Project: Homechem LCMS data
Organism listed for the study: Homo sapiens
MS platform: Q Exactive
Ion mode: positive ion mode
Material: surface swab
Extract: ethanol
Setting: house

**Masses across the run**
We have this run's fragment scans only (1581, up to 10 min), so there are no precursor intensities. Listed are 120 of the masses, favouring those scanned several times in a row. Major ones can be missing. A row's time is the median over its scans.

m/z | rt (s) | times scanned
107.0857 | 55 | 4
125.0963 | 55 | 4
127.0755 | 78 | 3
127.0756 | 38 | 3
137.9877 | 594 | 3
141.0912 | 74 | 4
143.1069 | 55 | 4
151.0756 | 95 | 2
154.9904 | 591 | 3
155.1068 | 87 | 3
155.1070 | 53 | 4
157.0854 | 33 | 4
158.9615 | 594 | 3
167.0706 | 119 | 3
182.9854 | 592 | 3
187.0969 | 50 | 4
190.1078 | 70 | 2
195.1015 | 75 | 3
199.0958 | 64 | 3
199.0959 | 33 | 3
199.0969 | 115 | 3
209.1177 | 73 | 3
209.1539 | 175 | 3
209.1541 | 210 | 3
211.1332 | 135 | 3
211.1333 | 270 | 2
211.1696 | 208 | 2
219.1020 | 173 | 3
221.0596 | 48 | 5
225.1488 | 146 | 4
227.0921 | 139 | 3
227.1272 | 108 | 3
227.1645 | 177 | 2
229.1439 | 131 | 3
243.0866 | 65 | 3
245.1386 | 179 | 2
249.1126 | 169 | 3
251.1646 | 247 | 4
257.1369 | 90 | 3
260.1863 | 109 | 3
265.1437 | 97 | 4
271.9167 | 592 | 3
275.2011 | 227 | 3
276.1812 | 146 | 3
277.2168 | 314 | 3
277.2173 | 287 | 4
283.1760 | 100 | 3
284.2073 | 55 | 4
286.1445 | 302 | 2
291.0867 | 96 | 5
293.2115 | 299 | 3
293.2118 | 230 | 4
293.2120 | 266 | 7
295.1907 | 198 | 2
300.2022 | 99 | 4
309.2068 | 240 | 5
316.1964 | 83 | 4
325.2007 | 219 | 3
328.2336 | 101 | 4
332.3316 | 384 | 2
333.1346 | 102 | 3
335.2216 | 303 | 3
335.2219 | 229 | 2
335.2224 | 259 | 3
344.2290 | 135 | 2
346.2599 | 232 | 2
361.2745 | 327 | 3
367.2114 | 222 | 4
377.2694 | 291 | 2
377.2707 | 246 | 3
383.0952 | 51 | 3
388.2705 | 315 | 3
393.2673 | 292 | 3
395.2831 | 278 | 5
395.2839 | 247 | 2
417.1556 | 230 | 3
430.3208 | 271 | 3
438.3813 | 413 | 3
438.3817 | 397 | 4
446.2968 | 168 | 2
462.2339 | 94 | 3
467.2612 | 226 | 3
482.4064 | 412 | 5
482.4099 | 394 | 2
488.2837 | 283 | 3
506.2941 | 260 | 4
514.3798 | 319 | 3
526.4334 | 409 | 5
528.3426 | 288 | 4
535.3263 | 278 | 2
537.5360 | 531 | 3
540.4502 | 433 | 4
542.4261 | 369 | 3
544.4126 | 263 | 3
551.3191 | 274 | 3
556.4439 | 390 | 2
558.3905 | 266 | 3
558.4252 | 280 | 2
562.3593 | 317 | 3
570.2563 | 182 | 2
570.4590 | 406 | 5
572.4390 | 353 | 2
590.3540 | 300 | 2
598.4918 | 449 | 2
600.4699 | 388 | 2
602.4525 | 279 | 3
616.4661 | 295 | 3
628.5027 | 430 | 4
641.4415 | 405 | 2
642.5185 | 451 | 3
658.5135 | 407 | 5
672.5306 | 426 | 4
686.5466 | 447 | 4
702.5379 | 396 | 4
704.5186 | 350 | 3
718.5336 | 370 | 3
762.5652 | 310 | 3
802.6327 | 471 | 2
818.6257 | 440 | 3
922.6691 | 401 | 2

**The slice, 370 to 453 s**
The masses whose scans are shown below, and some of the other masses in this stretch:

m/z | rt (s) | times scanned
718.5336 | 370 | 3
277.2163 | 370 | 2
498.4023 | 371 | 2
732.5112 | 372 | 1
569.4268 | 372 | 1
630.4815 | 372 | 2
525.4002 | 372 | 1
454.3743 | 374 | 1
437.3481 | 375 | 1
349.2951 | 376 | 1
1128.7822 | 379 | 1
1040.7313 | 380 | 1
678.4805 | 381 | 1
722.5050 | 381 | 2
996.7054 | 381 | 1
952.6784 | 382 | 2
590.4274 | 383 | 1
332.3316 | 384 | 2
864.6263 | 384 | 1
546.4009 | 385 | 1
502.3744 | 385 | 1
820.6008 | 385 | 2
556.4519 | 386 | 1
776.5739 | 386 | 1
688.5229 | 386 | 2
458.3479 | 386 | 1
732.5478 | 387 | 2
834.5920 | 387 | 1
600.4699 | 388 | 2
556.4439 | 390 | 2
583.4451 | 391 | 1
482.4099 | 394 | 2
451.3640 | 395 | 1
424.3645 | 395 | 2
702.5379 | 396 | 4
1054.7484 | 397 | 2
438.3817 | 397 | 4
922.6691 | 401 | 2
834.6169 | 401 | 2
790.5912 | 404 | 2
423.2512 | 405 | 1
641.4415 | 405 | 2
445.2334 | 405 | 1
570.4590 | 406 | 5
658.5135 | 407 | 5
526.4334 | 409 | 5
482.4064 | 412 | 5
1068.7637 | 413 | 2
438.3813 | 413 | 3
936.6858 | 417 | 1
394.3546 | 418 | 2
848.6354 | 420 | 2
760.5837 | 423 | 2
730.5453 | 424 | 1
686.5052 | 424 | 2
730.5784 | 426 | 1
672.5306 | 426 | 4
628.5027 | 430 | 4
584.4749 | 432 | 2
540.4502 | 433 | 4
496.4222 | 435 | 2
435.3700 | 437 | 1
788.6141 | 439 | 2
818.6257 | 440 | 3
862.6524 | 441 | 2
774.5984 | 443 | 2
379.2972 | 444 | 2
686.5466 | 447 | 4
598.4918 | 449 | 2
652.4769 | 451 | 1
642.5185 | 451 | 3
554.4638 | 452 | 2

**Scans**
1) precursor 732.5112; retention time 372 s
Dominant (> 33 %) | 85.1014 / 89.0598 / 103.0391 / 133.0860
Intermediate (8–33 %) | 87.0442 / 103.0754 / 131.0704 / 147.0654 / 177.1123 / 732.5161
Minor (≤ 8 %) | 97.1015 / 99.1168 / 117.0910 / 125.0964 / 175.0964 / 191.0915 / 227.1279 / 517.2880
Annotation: Low-mass fragments fit 131.0704 C6H11O3+, 103.0391 C4H7O3+, 89.0598 C4H9O2+, 87.0442 C4H7O2+, 85.1014 C6H13+. Often a marker: 89.0598 (polyethylene glycol unit); isomers are possible. Candidate ion formulas, none certain: C35H74NO14+ 0.21. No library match. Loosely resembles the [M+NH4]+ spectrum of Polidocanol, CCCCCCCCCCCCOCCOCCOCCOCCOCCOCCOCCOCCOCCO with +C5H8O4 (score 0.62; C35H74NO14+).

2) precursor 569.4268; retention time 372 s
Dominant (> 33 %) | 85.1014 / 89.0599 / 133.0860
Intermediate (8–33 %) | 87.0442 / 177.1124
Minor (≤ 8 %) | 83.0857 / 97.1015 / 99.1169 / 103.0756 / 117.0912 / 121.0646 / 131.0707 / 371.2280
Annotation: Assigned product ions: 133.0860 C6H13O3+, 89.0599 C4H9O2+. Tentatively CCCCCCCCCCCOCCOCCOCCOCCOCCOCCOCCOCCOCCO or a related isomer (C29H60O10, [M+H]+).

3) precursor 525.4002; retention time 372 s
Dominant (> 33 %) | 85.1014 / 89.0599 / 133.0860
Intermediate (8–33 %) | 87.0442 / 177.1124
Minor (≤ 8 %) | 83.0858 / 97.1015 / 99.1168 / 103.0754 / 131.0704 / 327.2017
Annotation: Fragments: 177.1124 C8H17O4+, 133.0860 C6H13O3+, 89.0599 C4H9O2+, 85.1014 C6H13+. Tentatively CCCCCCCCCCCOCCOCCOCCOCCOCCOCCOCCOCCO or a related isomer (C27H56O9, [M+H]+).

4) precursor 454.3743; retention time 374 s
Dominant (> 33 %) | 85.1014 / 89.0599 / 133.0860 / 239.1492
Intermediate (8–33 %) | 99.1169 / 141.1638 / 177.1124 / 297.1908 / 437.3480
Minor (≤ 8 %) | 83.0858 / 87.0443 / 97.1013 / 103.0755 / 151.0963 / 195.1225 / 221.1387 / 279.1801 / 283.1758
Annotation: Neutral losses: NH3 to 437.3480. Peaks explained: 89.0599 C4H9O2+, 85.1014 C6H13+. Likely formula C23H48O7 ([M+NH4]+, ion C23H52NO7+).
Candidates for C23H48O7 [M+NH4]+, with the chance of each: CCCCCCCCCCCOCCOCCOCCOCCOCCOCCO, p=0.10; CCCCCCCCCCOCC(C)OCCOCCOCCOCCOCCO (in silico), p=0.10; not listed, p=0.80

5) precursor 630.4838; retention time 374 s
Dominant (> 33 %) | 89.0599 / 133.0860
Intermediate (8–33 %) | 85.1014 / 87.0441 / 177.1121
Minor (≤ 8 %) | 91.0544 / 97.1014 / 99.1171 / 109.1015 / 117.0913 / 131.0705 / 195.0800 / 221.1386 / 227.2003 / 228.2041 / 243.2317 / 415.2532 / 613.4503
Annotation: Assigned product ions: 133.0860 C6H13O3+, 89.0599 C4H9O2+. Tentative composition C31H68NO11+.

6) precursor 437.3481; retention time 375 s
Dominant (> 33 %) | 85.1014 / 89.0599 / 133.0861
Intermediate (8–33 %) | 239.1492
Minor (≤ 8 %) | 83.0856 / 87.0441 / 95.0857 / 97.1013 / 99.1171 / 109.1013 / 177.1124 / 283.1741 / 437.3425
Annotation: Comes out with scan 4, and the two masses fit one molecule, C23H48O7, as [M+NH4]+ there and [M+H]+ here. Fragments: 89.0599 C4H9O2+, 85.1014 C6H13+. Tentatively CCCCCCCCCCCOCCOCCOCCOCCOCCOCCO or a related isomer (C23H48O7, [M+H]+).

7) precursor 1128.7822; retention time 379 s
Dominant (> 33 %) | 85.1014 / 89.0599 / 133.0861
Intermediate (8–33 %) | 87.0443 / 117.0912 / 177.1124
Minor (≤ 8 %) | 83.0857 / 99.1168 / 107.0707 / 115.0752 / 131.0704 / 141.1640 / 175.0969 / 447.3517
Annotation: Fragment formulas: 133.0861 C6H13O3+, 89.0599 C4H9O2+, 87.0443 C4H7O2+, 85.1014 C6H13+. Tentatively CCCCCCCCCCCCOCCOCCOCCOCCOCCOCCOCCOCCOCCOCCOCCOCCOCCOCCOCCOCCOCCOCCOCCOCCOCCO or a related isomer (C54H110O22, [M+NH4]+). Class: Organooxygen compounds.
Candidates for C54H110O22 [M+NH4]+, with the chance of each: CCCCCCCCCCCCOCCOCCOCCOCCOCCOCCOCCOCCOCCOCCOCCOCCOCCOCCOCCOCCOCCOCCOCCOCCOCCO, p=0.31; CCCCCCCCCCOCCOCCOCCOCCOCCOCCOCCOCCOCCOCCOCCOCCOCCOCCOCCOCCOCCOCCOCCOCCOCCOCC (in silico), p=0.04; CCCCCCCCCCCCOC(C)OCCOCCOCCOCCOCCOCCOCCOCCOCCOCCOCCOCCOCCOCCOCCOCCOCCOCCOCCOCCO (in silico), p=0.03; not listed, p=0.62

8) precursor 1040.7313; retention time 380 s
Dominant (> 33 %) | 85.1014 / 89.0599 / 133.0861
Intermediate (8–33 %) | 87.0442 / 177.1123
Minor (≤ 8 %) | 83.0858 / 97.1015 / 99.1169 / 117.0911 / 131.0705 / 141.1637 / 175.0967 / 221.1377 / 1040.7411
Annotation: Peaks explained: 133.0861 C6H13O3+, 89.0599 C4H9O2+, 87.0442 C4H7O2+, 85.1014 C6H13+. Tentatively CCCCCCCCCCCCOCCOCCOCCOCCOCCOCCOCCOCCOCCOCCOCCOCCOCCOCCOCCOCCOCCOCCOCCO or a related isomer (C50H102O20, [M+NH4]+).

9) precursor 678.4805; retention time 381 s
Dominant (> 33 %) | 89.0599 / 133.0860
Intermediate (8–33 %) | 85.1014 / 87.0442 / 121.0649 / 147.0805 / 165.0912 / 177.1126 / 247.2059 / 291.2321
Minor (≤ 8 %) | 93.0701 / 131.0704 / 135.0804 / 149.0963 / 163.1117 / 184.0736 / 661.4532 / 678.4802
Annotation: Assigned product ions: 291.2321 C19H31O2+, 247.2059 C17H27O+, 133.0860 C6H13O3+, 121.0649 C8H9O+, 89.0599 C4H9O2+, 85.1014 C6H13+. Tentatively CCCCCCCCCc1ccc(OCCOCCOCCOCCOCCOCCOCCOCCOCCOCCO)cc1 or a related isomer (C35H64O11, [M+NH4]+). Class: Phenol ethers.
Candidates for C35H64O11 [M+NH4]+, with the chance of each: CCCCCCCCCc1ccc(OCCOCCOCCOCCOCCOCCOCCOCCOCCOCCO)cc1, p=0.18; CCCCCCC(C)(C)c1ccc(OCCOCCOCCOCCOCCOCCOCCOCCOCCOCCO)cc1, p=0.14; CC(C)CC(C)CC(C)c1ccc(OCCOCCOCCOCCOCCOCCOCCOCCOCCOCCO)cc1, p=0.06; not listed, p=0.62

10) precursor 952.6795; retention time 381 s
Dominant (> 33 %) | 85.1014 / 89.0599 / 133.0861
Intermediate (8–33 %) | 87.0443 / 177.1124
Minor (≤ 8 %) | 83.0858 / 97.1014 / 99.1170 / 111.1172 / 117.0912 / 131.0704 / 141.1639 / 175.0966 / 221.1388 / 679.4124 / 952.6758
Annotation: Assigned product ions: 133.0861 C6H13O3+, 89.0599 C4H9O2+, 85.1014 C6H13+. Tentatively CCCCCCCCCCCCOCCOCCOCCOCCOCCOCCOCCOCCOCCOCCOCCOCCOCCOCCOCCOCCOCCO or a related isomer (C46H94O18, [M+NH4]+).

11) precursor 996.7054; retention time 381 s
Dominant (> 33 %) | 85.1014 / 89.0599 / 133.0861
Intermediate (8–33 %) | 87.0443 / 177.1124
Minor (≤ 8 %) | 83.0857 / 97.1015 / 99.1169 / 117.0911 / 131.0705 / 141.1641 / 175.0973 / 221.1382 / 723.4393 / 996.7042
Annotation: Assigned product ions: 133.0861 C6H13O3+, 89.0599 C4H9O2+, 87.0443 C4H7O2+, 85.1014 C6H13+. Likely formula C48H98O19 ([M+NH4]+, ion C48H102NO19+).

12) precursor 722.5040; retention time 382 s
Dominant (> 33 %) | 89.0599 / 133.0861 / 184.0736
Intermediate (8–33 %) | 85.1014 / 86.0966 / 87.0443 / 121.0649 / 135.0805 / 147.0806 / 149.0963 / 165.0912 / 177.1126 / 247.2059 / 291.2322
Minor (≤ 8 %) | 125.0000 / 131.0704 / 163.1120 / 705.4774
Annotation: Low-mass fragments fit 133.0861 C6H13O3+, 121.0649 C8H9O+, 89.0599 C4H9O2+, 87.0443 C4H7O2+, 85.1014 C6H13+. Often a marker: 133.0861 (polyethylene glycol unit), 89.0599 (polyethylene glycol unit); isomers are possible. Candidate ion formulas, none certain: C35H73NNaO12+ 0.33. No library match.

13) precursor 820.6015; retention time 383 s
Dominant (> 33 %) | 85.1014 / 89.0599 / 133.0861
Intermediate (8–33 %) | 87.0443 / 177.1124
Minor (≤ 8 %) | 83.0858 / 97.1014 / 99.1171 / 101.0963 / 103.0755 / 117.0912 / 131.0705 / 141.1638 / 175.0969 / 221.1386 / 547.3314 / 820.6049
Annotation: Assigned product ions: 89.0599 C4H9O2+, 85.1014 C6H13+. Likely formula C40H82O15 ([M+NH4]+, ion C40H86NO15+).

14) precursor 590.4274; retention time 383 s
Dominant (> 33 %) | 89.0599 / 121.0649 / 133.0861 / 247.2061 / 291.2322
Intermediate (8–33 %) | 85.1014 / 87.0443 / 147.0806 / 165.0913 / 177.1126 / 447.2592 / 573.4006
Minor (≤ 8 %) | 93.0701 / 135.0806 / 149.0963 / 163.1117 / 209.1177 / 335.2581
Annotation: Neutral losses: NH3 to 573.4006. Fragments: 291.2322 C19H31O2+, 247.2061 C17H27O+. Tentatively CCCCCCCCCc1ccc(OCCOCCOCCOCCOCCOCCOCCOCCO)cc1 or a related isomer (C31H56O9, [M+NH4]+).
Candidates for C31H56O9 [M+NH4]+, with the chance of each: CCCCCCCCCc1ccc(OCCOCCOCCOCCOCCOCCOCCOCCO)cc1, p=0.30; CCCCCCC(C)(C)c1ccc(OCCOCCOCCOCCOCCOCCOCCOCCO)cc1, p=0.20; not listed, p=0.50

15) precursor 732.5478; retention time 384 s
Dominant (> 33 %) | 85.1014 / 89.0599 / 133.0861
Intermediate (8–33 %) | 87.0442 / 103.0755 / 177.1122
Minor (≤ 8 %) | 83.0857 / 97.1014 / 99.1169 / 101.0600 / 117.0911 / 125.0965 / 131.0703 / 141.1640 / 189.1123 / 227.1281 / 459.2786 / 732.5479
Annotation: Assigned ions: 89.0599 C4H9O2+, 85.1014 C6H13+. Tentatively CCCCCCCCCCCCOCCOCCOCCOCCOCCOCCOCCOCCOCCOCCOCCOCCO or a related isomer (C36H74O13, [M+NH4]+).

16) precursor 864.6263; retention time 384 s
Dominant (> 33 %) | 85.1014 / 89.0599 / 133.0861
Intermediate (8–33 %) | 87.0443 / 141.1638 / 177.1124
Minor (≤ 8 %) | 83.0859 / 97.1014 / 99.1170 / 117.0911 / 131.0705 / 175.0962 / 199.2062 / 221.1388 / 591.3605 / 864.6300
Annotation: Assigned ions: 133.0861 C6H13O3+, 89.0599 C4H9O2+, 85.1014 C6H13+. Likely formula C42H86O16 ([M+NH4]+, ion C42H90NO16+).

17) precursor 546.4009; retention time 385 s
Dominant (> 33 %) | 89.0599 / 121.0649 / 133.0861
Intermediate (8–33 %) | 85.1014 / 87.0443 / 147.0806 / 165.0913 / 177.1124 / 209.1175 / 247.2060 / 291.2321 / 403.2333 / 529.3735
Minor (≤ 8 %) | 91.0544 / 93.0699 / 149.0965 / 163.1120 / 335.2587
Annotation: Neutral losses: NH3 to 529.3735. Fragment formulas: 529.3735 C29H53O8+, 291.2321 C19H31O2+, 247.2060 C17H27O+, 165.0913 C10H13O2+, 121.0649 C8H9O+, 85.1014 C6H13+. Tentatively CCCCCCCCCc1ccc(OCCOCCOCCOCCOCCOCCOCCO)cc1 or a related isomer (C29H52O8, [M+NH4]+).
Candidates for C29H52O8 [M+NH4]+, with the chance of each: CCCCCCCCCc1ccc(OCCOCCOCCOCCOCCOCCOCCO)cc1, p=0.22; CCCCCCC(C)(C)c1ccc(OCCOCCOCCOCCOCCOCCOCCO)cc1, p=0.18; not listed, p=0.60

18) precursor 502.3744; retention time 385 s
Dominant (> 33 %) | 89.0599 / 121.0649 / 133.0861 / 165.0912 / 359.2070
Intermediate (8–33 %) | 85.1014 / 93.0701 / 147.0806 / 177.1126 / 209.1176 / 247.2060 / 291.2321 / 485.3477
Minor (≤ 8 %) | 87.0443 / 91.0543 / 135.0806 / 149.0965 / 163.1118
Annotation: Neutral losses: NH3 to 485.3477. Peaks explained: 359.2070 C18H31O7+, 165.0912 C10H13O2+, 121.0649 C8H9O+. Likely formula C27H48O7 ([M+NH4]+, ion C27H52NO7+).
Candidates for C27H48O7 [M+NH4]+, with the chance of each: CCCCCCC(C)(C)c1ccc(OCCOCCOCCOCCOCCOCCO)cc1, p=0.21; CCCCCCCCCc1ccc(OCCOCCOCCOCCOCCOCCO)cc1, p=0.14; not listed, p=0.65

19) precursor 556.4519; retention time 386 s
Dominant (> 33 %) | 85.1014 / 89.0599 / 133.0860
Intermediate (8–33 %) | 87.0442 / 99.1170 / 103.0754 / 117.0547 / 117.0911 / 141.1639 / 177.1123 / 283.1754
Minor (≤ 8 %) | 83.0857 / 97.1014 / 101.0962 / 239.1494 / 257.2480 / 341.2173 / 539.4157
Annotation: Low-mass fragments fit 141.1639 C10H21+, 133.0860 C6H13O3+, 117.0547 C5H9O3+, 89.0599 C4H9O2+, 85.1014 C6H13+. Often a marker: 133.0860 (polyethylene glycol unit), 89.0599 (polyethylene glycol unit); isomers are possible. No confident formula. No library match.

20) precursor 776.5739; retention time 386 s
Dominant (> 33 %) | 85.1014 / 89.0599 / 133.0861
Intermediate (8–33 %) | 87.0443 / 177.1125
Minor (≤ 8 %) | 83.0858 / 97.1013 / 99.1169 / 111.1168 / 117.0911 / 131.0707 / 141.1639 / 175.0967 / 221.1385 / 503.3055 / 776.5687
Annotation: Fragments: 89.0599 C4H9O2+, 85.1014 C6H13+. Likely formula C38H78O14 ([M+NH4]+, ion C38H82NO14+). Class: Organooxygen compounds.

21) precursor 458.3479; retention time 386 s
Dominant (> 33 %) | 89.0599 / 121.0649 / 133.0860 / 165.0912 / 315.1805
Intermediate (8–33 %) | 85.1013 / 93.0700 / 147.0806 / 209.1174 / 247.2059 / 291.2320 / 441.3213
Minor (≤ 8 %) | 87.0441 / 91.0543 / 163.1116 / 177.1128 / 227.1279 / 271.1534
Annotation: Neutral losses: NH3 to 441.3213. Assigned product ions: 315.1805 C16H27O6+, 165.0912 C10H13O2+, 121.0649 C8H9O+. Likely formula C25H44O6 ([M+NH4]+, ion C25H48NO6+). Class: Benzene and substituted derivatives.
Candidates for C25H44O6 [M+NH4]+, with the chance of each: CCCCCCC(C)(C)c1ccc(OCCOCCOCCOCCOCCO)cc1, p=0.28; CCCCCCCCCc1ccc(OCCOCCOCCOCCOCCO)cc1, p=0.14; not listed, p=0.58

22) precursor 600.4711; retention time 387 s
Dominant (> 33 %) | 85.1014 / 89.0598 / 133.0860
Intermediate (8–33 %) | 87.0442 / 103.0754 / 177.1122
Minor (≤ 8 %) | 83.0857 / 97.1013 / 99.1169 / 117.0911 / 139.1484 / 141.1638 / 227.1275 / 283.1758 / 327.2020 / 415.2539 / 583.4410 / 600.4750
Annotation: Fragments: 177.1122 C8H17O4+, 133.0860 C6H13O3+, 103.0754 C5H11O2+, 89.0598 C4H9O2+, 87.0442 C4H7O2+, 85.1014 C6H13+. Tentatively CCCCCCCCCCOCC(C)OCC(C)OCCOCCOCCOCCOCCOCCOCCO or a related isomer (C30H62O10, [M+NH4]+).

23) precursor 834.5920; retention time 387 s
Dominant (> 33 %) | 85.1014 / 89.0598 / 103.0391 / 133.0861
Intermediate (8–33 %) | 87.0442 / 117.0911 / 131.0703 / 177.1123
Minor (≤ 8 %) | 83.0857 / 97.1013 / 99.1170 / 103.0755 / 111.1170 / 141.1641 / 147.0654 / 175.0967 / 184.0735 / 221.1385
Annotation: Low-mass fragments fit 133.0861 C6H13O3+, 103.0391 C4H7O3+, 89.0598 C4H9O2+, 87.0442 C4H7O2+, 85.1014 C6H13+. Often a marker: 133.0861 (polyethylene glycol unit), 89.0598 (polyethylene glycol unit); isomers are possible. No confident formula. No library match.

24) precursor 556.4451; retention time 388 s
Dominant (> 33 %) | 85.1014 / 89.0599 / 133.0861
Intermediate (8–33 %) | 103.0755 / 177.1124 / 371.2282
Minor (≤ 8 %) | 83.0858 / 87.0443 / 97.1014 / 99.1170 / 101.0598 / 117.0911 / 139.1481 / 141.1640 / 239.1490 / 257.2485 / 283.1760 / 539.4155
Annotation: Assigned product ions: 133.0861 C6H13O3+, 89.0599 C4H9O2+. Tentatively Octaethylene glycol monododecyl ether, CCCCCCCCCCCCOCCOCCOCCOCCOCCOCCOCCOCCO or a related isomer (C28H58O9, [M+NH4]+).

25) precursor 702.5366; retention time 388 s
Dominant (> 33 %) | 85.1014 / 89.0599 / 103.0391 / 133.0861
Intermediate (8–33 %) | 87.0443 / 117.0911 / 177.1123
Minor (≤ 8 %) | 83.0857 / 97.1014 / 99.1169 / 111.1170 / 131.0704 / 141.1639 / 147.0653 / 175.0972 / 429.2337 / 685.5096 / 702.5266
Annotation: Assigned product ions: 89.0599 C4H9O2+, 85.1014 C6H13+. Likely formula C35H72O12 ([M+NH4]+, ion C35H76NO12+).
Candidates for C35H72O12 [M+NH4]+, with the chance of each: CCCCCCCCCCCCCOCCOCCOCCOCCOCCOCCOCCOCCOCCOCCOCCO, p=0.47; CC(C)CCCCCCCCCCOCCOCCOCCOCCOCCOCCOCCOCCOCCOCCOCCO, p=0.04; not listed, p=0.49

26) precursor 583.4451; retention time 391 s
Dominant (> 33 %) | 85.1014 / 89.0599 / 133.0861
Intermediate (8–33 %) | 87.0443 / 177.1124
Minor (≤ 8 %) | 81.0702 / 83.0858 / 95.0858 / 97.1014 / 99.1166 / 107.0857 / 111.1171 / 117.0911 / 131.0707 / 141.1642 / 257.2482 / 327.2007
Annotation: Appears at about the same time as scan 22, and the two masses fit one molecule, C30H62O10, as [M+NH4]+ there and [M+H]+ here. Without that clue: Tentatively Polidocanol, CCCCCCCCCCCCOCCOCCOCCOCCOCCOCCOCCOCCOCCO or a related isomer (C30H62O10, [M+H]+). Class: Organooxygen compounds.

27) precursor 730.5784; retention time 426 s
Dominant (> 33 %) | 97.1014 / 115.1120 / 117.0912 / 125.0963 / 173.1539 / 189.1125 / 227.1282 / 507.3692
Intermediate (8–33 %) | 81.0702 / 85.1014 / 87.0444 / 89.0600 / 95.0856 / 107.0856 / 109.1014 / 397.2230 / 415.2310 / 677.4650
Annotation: Low-mass fragments fit 173.1539 C10H21O2+, 125.0963 C8H13O+, 117.0912 C6H13O2+, 115.1120 C7H15O+, 97.1014 C7H13+. Candidate ion formulas, none certain: C48H76NO4+ 0.34; C41H81NO7P+ 0.30. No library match.

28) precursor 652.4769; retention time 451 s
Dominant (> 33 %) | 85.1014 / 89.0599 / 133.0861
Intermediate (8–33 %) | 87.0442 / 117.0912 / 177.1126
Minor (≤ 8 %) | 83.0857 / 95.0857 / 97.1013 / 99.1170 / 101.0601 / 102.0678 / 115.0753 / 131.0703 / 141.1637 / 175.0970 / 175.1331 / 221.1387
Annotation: Low-mass fragments fit 133.0861 C6H13O3+, 117.0912 C6H13O2+, 89.0599 C4H9O2+, 87.0442 C4H7O2+, 85.1014 C6H13+. Often a marker: 133.0861 (polyethylene glycol unit), 89.0599 (polyethylene glycol unit); isomers are possible. Candidate ion formulas, none certain: C37H66NO8+ 0.24. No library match.

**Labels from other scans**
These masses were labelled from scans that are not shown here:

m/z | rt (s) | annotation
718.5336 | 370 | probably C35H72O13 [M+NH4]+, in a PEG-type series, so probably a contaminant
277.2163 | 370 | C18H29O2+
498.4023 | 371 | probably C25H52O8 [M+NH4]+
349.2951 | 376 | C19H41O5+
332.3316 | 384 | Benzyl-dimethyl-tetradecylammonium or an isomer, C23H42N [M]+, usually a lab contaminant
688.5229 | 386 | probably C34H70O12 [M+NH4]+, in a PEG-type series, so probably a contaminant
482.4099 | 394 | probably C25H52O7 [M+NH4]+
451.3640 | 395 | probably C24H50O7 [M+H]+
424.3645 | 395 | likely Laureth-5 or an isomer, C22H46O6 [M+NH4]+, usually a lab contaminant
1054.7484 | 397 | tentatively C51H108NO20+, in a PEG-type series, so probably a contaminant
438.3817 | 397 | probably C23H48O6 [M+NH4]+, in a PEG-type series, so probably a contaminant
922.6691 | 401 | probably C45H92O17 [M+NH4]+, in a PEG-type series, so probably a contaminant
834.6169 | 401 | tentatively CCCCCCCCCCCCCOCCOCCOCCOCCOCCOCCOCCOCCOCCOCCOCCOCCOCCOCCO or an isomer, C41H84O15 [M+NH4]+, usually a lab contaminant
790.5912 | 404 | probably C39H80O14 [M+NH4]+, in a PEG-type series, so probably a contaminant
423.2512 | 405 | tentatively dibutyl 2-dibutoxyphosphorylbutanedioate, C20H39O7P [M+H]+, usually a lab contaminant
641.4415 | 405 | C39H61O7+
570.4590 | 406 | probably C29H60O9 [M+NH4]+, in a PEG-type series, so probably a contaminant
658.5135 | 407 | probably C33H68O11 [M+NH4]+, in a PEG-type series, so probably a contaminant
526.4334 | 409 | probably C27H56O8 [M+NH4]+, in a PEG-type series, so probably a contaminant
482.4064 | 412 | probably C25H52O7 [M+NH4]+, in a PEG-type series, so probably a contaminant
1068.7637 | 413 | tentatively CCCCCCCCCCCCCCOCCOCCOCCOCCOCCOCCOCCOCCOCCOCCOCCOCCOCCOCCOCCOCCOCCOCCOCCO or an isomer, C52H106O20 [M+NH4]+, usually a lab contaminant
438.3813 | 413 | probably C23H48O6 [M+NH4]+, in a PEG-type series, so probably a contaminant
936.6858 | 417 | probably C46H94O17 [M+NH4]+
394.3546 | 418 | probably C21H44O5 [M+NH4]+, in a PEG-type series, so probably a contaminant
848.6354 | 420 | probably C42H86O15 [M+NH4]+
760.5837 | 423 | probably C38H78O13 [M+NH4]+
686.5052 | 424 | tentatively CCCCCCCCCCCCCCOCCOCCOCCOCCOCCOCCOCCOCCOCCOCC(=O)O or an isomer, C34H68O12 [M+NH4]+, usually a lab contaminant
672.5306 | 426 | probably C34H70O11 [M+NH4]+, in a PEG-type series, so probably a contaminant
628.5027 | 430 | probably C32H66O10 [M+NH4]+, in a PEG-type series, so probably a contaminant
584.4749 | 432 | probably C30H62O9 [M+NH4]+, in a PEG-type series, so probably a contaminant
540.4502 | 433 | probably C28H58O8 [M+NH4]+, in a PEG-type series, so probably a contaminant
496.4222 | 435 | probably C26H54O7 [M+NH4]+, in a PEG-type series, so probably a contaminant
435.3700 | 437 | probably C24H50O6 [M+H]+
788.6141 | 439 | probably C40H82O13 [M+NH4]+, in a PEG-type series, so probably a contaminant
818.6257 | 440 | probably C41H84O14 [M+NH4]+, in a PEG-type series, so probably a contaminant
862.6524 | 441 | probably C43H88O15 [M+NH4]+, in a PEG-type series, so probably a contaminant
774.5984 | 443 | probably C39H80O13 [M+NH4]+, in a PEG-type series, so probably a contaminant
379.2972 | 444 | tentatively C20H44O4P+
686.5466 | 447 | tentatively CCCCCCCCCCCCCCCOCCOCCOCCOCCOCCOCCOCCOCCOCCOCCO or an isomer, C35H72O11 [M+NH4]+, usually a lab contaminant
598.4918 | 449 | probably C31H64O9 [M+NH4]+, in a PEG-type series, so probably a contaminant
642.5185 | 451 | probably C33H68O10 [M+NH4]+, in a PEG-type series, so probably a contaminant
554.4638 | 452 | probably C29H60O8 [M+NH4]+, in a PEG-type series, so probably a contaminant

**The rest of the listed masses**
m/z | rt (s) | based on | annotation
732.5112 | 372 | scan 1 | unknown
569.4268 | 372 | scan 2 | tentatively CCCCCCCCCCCOCCOCCOCCOCCOCCOCCOCCOCCOCCO or an isomer, C29H60O10 [M+H]+, usually a lab contaminant
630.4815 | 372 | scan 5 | tentatively C31H68NO11+, in a PEG-type series, so probably a contaminant
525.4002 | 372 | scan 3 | tentatively CCCCCCCCCCCOCCOCCOCCOCCOCCOCCOCCOCCO or an isomer, C27H56O9 [M+H]+, usually a lab contaminant
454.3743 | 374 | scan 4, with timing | probably [M+NH4]+ of the molecule that gives 437.3481 (tentatively CCCCCCCCCCCOCCOCCOCCOCCOCCOCCO or an isomer), usually a lab contaminant
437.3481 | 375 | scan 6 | tentatively CCCCCCCCCCCOCCOCCOCCOCCOCCOCCO or an isomer, C23H48O7 [M+H]+, usually a lab contaminant
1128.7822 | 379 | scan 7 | tentatively CCCCCCCCCCCCOCCOCCOCCOCCOCCOCCOCCOCCOCCOCCOCCOCCOCCOCCOCCOCCOCCOCCOCCOCCOCCO or an isomer, C54H110O22 [M+NH4]+, usually a lab contaminant
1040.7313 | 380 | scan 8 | tentatively CCCCCCCCCCCCOCCOCCOCCOCCOCCOCCOCCOCCOCCOCCOCCOCCOCCOCCOCCOCCOCCOCCOCCO or an isomer, C50H102O20 [M+NH4]+, usually a lab contaminant
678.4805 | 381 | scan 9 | tentatively CCCCCCCCCc1ccc(OCCOCCOCCOCCOCCOCCOCCOCCOCCOCCO)cc1 or an isomer, C35H64O11 [M+NH4]+, usually a lab contaminant
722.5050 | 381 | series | probably an ethoxylated polymer, one of a series 44.026 Da apart in neutral mass
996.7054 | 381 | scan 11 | probably C48H98O19 [M+NH4]+, in a PEG-type series, so probably a contaminant
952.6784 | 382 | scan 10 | tentatively CCCCCCCCCCCCOCCOCCOCCOCCOCCOCCOCCOCCOCCOCCOCCOCCOCCOCCOCCOCCOCCO or an isomer, C46H94O18 [M+NH4]+, usually a lab contaminant
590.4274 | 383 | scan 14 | tentatively CCCCCCCCCc1ccc(OCCOCCOCCOCCOCCOCCOCCOCCO)cc1 or an isomer, C31H56O9 [M+NH4]+, usually a lab contaminant
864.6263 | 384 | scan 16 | probably C42H86O16 [M+NH4]+, in a PEG-type series, so probably a contaminant
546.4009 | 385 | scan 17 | tentatively CCCCCCCCCc1ccc(OCCOCCOCCOCCOCCOCCOCCO)cc1 or an isomer, C29H52O8 [M+NH4]+, usually a lab contaminant
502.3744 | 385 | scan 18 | probably C27H48O7 [M+NH4]+, in a PEG-type series, so probably a contaminant
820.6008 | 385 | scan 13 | probably C40H82O15 [M+NH4]+, in a PEG-type series, so probably a contaminant
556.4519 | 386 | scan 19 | unknown
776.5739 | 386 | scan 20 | probably C38H78O14 [M+NH4]+, in a PEG-type series, so probably a contaminant
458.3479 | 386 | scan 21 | probably C25H44O6 [M+NH4]+, in a PEG-type series, so probably a contaminant
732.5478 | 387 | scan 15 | tentatively CCCCCCCCCCCCOCCOCCOCCOCCOCCOCCOCCOCCOCCOCCOCCOCCO or an isomer, C36H74O13 [M+NH4]+, usually a lab contaminant
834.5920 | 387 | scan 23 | unknown
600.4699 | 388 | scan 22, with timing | tentatively CCCCCCCCCCOCC(C)OCC(C)OCCOCCOCCOCCOCCOCCOCCO or an isomer, C30H62O10 [M+NH4]+, usually a lab contaminant, though it may just be [M+NH4]+ of the molecule that gives 583.4451 (tentatively Polidocanol or an isomer), usually a lab contaminant
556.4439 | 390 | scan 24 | tentatively Octaethylene glycol monododecyl ether or an isomer, C28H58O9 [M+NH4]+, usually a lab contaminant
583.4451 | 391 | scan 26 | tentatively Polidocanol or an isomer, C30H62O10 [M+H]+, usually a lab contaminant
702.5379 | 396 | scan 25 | probably C35H72O12 [M+NH4]+, in a PEG-type series, so probably a contaminant
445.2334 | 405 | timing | probably [M+Na]+ of the molecule that gives 423.2512 (tentatively dibutyl 2-dibutoxyphosphorylbutanedioate), usually a lab contaminant
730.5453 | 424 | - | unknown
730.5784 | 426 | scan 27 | unknown
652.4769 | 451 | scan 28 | unknown

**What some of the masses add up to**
- At 375 s, 2 masses probably come from one molecule, tentatively CCCCCCCCCCCOCCOCCOCCOCCOCCOCCO or an isomer (C23H48O7), usually a lab contaminant: 437.3481 [M+H]+ and 454.3743 [M+NH4]+.
- At 405 s, 2 masses probably come from one molecule, tentatively dibutyl 2-dibutoxyphosphorylbutanedioate (C20H39O7P), usually a lab contaminant: 423.2512 [M+H]+ and 445.2334 [M+Na]+.